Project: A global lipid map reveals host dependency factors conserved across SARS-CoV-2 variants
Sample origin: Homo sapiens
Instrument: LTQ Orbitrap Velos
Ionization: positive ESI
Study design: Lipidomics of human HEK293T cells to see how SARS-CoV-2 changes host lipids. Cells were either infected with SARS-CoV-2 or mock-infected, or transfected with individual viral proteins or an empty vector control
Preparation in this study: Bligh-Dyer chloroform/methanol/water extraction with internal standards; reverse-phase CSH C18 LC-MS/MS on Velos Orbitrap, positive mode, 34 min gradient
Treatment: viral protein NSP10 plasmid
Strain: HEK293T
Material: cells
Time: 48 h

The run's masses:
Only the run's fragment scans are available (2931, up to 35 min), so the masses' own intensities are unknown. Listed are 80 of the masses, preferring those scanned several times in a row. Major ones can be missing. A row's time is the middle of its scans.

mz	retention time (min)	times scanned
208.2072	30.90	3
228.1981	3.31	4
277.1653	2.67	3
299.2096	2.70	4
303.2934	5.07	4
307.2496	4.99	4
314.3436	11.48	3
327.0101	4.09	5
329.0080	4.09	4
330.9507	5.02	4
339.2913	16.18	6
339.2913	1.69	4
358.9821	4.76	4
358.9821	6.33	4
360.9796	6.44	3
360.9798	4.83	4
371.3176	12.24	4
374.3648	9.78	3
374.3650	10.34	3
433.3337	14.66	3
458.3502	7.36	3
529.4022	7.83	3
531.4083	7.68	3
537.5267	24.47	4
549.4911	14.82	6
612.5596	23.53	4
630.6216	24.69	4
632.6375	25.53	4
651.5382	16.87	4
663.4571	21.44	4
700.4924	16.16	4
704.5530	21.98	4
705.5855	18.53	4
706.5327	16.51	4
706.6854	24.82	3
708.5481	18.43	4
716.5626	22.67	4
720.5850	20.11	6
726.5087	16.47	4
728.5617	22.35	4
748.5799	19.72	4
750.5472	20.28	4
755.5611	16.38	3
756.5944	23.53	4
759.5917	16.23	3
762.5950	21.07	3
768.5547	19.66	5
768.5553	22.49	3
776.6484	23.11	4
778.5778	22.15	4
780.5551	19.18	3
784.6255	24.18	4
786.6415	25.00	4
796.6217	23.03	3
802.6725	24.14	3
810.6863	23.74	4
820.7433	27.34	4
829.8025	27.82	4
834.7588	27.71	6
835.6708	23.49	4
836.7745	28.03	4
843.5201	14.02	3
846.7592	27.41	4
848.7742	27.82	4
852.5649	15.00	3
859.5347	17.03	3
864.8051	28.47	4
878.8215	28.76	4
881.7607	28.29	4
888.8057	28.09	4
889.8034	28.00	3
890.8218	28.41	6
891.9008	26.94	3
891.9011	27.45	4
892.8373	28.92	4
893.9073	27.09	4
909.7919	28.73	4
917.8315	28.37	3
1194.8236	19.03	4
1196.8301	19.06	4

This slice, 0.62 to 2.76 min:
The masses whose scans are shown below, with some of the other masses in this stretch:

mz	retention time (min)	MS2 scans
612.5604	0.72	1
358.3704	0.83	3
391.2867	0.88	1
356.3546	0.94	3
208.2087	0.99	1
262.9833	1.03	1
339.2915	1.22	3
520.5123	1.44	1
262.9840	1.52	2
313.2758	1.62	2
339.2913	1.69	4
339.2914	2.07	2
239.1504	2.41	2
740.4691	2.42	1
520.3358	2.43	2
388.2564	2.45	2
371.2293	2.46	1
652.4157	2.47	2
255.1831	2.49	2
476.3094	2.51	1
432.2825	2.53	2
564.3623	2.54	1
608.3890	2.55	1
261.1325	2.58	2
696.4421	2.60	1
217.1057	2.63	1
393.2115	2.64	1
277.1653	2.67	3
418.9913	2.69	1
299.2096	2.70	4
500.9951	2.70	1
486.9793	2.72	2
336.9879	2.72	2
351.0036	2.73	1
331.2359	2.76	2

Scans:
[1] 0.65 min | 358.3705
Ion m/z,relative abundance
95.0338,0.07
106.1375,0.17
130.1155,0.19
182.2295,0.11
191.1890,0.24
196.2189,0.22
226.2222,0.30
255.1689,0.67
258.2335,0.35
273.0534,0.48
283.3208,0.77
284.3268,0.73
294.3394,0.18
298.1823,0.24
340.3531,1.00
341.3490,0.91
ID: Best ion formula, uncertain: C22H48NO2+. A better scan would help confirm this. Much of the strong signal is not assigned to this ion.

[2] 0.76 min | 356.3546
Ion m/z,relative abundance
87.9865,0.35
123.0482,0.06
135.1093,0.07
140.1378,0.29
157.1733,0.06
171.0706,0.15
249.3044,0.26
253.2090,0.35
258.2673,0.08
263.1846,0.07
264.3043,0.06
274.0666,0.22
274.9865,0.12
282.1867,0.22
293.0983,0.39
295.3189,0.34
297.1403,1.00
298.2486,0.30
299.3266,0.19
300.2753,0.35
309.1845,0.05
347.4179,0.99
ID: Best ion formula, uncertain: C22H46NO2+. Much of the strong signal is not assigned to this ion.

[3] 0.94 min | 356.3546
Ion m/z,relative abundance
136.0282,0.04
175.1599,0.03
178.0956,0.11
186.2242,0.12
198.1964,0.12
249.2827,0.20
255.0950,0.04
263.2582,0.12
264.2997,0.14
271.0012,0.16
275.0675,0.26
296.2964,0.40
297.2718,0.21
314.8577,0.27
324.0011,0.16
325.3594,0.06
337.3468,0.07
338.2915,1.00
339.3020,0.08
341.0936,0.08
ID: Best ion formula, uncertain: C22H46NO2+. Much of the strong signal is not assigned to this ion.

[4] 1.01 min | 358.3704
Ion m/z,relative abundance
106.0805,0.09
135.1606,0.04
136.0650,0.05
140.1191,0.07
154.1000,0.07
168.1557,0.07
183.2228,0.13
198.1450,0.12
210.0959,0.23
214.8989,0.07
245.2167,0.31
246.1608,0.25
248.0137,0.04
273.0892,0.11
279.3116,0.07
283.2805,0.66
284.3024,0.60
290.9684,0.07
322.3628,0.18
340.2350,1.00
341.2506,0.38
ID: Best ion formula, uncertain: C22H48NO2+. A better scan would help confirm this. Much of the strong signal is not assigned to this ion.

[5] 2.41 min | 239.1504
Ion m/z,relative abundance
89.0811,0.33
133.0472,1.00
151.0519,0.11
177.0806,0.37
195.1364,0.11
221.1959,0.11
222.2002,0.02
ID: Ion formula C10H23O6+; adduct and structure open. A better scan would help confirm this. Much of the strong signal is not assigned to this ion.

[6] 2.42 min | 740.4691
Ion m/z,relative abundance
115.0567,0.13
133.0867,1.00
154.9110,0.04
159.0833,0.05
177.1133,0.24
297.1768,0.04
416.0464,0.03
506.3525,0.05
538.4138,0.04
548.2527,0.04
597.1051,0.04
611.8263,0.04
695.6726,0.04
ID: Likely HO-PEG16-OH, OCCOCCOCCOCCOCCOCCOCCOCCOCCOCCOCCOCCOCCOCCOCCOCCO or a close isomer (C32H66O17, [M+NH4]+). A better scan would help confirm this.
Chance of each structure for C32H66O17 [M+NH4]+:
HO-PEG16-OH, OCCOCCOCCOCCOCCOCCOCCOCCOCCOCCOCCOCCOCCOCCOCCOCCO 0.35
something else 0.65
Annotated peaks:
m/z 177.1133 C8H17O4+
m/z 133.0867 C6H13O3+

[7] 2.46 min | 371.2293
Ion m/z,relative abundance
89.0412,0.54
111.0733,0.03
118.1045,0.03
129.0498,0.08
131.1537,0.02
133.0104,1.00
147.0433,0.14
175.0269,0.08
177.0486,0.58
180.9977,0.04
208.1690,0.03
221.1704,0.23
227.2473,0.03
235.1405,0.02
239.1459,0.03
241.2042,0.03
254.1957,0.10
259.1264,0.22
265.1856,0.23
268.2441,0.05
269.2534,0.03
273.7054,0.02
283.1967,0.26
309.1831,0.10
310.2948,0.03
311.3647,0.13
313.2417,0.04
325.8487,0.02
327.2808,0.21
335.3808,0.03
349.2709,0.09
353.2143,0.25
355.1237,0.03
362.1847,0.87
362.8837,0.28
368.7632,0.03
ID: Ion formula C16H35O9+; adduct and structure open. A better scan would help confirm this. Much of the strong signal is not assigned to this ion.

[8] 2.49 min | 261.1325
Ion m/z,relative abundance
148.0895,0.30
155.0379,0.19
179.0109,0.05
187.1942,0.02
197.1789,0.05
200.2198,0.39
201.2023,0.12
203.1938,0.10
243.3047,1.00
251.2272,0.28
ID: Best ion formula, uncertain: C10H22NaO6+. A better scan would help confirm this. Much of the strong signal is not assigned to this ion.

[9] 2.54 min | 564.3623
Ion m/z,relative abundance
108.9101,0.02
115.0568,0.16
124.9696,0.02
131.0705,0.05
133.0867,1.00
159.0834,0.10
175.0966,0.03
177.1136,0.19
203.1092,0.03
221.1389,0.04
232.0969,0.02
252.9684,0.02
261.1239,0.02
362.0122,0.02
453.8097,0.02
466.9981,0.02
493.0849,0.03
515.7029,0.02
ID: Likely dodecaethylene glycol, OCCOCCOCCOCCOCCOCCOCCOCCOCCOCCOCCOCCO (C24H50O13, [M+NH4]+). Likely class: Organooxygen compounds.
Chance of each structure for C24H50O13 [M+NH4]+:
dodecaethylene glycol, OCCOCCOCCOCCOCCOCCOCCOCCOCCOCCOCCOCCO 0.74
something else 0.26
Annotated peaks:
m/z 177.1136 C8H17O4+ (piece *CCOCCOCCOCCO)
m/z 133.0867 C6H13O3+ (piece *CCOCCOCCO)
m/z 131.0705 C6H11O3+

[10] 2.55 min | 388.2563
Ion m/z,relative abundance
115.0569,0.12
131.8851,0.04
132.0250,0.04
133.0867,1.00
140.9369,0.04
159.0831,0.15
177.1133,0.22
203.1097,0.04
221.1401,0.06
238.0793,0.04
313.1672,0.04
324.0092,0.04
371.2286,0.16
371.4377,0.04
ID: Likely Octaethylene glycol, OCCOCCOCCOCCOCCOCCOCCOCCO (C16H34O9, [M+NH4]+). A better scan would help confirm this.
Chance of each structure for C16H34O9 [M+NH4]+:
Octaethylene glycol, OCCOCCOCCOCCOCCOCCOCCOCCO 0.72
something else 0.28
Annotated peaks:
m/z 371.2286 C16H35O9+
m/z 177.1133 C8H17O4+ (piece *CCOCCOCCOCCO)
m/z 133.0867 C6H13O3+ (piece *CCOCCOCCO)

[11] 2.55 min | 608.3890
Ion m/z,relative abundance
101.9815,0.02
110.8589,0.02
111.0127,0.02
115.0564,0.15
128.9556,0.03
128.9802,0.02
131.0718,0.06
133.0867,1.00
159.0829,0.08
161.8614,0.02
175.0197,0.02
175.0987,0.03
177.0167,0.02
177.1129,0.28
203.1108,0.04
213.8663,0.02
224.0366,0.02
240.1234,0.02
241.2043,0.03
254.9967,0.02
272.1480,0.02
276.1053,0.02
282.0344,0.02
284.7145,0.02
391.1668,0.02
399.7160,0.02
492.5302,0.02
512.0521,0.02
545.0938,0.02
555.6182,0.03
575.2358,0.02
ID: Likely HO-PEG13-OH, OCCOCCOCCOCCOCCOCCOCCOCCOCCOCCOCCOCCOCCO (C26H54O14, [M+NH4]+). A better scan would help confirm this.
Chance of each structure for C26H54O14 [M+NH4]+:
HO-PEG13-OH, OCCOCCOCCOCCOCCOCCOCCOCCOCCOCCOCCOCCOCCO 0.73
something else 0.27
Annotated peaks:
m/z 177.1129 C8H17O4+ (piece *CCOCCOCCOCCO)
m/z 133.0867 C6H13O3+ (piece *CCOCCOCCO)
m/z 131.0718 C6H11O3+

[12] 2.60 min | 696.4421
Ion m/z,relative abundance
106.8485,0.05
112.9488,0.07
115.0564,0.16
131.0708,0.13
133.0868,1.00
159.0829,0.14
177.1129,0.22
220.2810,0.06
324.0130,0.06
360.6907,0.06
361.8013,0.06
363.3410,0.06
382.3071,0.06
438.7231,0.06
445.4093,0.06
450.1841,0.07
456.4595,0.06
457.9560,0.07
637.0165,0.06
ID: Likely HO-PEG15-OH, OCCOCCOCCOCCOCCOCCOCCOCCOCCOCCOCCOCCOCCOCCOCCO (C30H62O16, [M+NH4]+).
Chance of each structure for C30H62O16 [M+NH4]+:
HO-PEG15-OH, OCCOCCOCCOCCOCCOCCOCCOCCOCCOCCOCCOCCOCCOCCOCCO 0.77
something else 0.23
Annotated peaks:
m/z 177.1129 C8H17O4+ (piece *CCOCCOCCOCCO)
m/z 133.0868 C6H13O3+ (piece *CCOCCOCCO)
m/z 131.0708 C6H11O3+

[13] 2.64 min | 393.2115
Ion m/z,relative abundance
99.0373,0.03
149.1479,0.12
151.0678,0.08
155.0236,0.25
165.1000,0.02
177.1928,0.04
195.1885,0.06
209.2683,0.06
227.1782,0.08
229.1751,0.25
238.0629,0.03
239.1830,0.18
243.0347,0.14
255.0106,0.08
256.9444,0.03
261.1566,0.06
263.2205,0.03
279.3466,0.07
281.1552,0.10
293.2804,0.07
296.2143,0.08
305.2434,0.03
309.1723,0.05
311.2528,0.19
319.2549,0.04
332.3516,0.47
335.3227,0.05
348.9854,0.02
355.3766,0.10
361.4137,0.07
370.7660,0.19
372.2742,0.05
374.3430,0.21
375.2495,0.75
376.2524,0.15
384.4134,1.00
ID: Best ion formula, uncertain: C16H34NaO9+. Another ion of the same compound would help confirm this. Much of the strong signal is not assigned to this ion.

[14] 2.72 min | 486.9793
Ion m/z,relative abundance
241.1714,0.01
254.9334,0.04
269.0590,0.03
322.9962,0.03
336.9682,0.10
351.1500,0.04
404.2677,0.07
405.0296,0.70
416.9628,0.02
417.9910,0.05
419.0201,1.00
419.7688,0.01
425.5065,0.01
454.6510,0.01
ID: Likely salt cluster ion: C10H12O10F3Na6+. A better scan would help confirm this.

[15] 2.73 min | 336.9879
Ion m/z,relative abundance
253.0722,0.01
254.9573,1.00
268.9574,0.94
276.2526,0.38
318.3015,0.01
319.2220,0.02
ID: Reads as inorganic or metal-containing ion.

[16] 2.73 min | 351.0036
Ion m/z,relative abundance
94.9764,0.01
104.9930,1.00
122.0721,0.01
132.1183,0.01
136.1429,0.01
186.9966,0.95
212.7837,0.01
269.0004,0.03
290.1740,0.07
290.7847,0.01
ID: Likely salt cluster ion: C8H12O8Na5+.

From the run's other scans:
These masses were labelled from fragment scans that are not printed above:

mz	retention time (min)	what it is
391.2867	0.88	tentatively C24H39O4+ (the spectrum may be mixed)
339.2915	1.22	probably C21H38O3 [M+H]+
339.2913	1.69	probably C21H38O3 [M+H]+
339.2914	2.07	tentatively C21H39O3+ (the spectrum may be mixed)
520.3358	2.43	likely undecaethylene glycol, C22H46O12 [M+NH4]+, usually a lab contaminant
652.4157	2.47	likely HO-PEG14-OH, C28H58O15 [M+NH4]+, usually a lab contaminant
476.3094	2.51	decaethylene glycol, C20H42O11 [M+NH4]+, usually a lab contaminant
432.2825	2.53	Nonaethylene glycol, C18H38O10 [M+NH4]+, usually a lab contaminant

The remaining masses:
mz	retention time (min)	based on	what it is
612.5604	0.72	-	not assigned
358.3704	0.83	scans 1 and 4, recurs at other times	tentatively C22H48NO2+ (the spectrum may be mixed) (perhaps background, or a peak's tail)
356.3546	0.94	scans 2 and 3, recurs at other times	tentatively C22H46NO2+ (the spectrum may be mixed) (perhaps background, or a peak's tail)
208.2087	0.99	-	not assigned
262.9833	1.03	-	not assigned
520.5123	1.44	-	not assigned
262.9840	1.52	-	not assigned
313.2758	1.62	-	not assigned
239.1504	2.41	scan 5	probably C10H23O6+ (the spectrum may be mixed)
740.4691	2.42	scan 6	likely HO-PEG16-OH or an isomer, C32H66O17 [M+NH4]+, usually a lab contaminant
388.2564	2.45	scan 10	likely Octaethylene glycol, C16H34O9 [M+NH4]+, usually a lab contaminant
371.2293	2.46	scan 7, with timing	probably [M+H]+ of the molecule that gives 388.2564 (likely Octaethylene glycol), usually a lab contaminant
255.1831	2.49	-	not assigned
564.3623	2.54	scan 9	likely dodecaethylene glycol, C24H50O13 [M+NH4]+, usually a lab contaminant
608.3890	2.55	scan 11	likely HO-PEG13-OH, C26H54O14 [M+NH4]+, usually a lab contaminant
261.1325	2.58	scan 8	tentatively C10H22NaO6+ (the spectrum may be mixed)
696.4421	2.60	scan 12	likely HO-PEG15-OH, C30H62O16 [M+NH4]+, usually a lab contaminant
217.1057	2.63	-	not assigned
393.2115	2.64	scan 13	tentatively C16H34NaO9+ (the spectrum may be mixed)
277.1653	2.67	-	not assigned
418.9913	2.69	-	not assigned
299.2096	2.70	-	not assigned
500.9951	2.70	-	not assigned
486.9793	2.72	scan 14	probably a salt cluster ion
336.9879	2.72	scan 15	probably an inorganic or metal-containing ion
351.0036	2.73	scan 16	probably a salt cluster ion
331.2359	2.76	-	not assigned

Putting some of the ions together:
- At 2.45 min, 2 masses probably come from one molecule, likely Octaethylene glycol (C16H34O9), usually a lab contaminant: 388.2564 [M+NH4]+ and 371.2293 [M+H]+.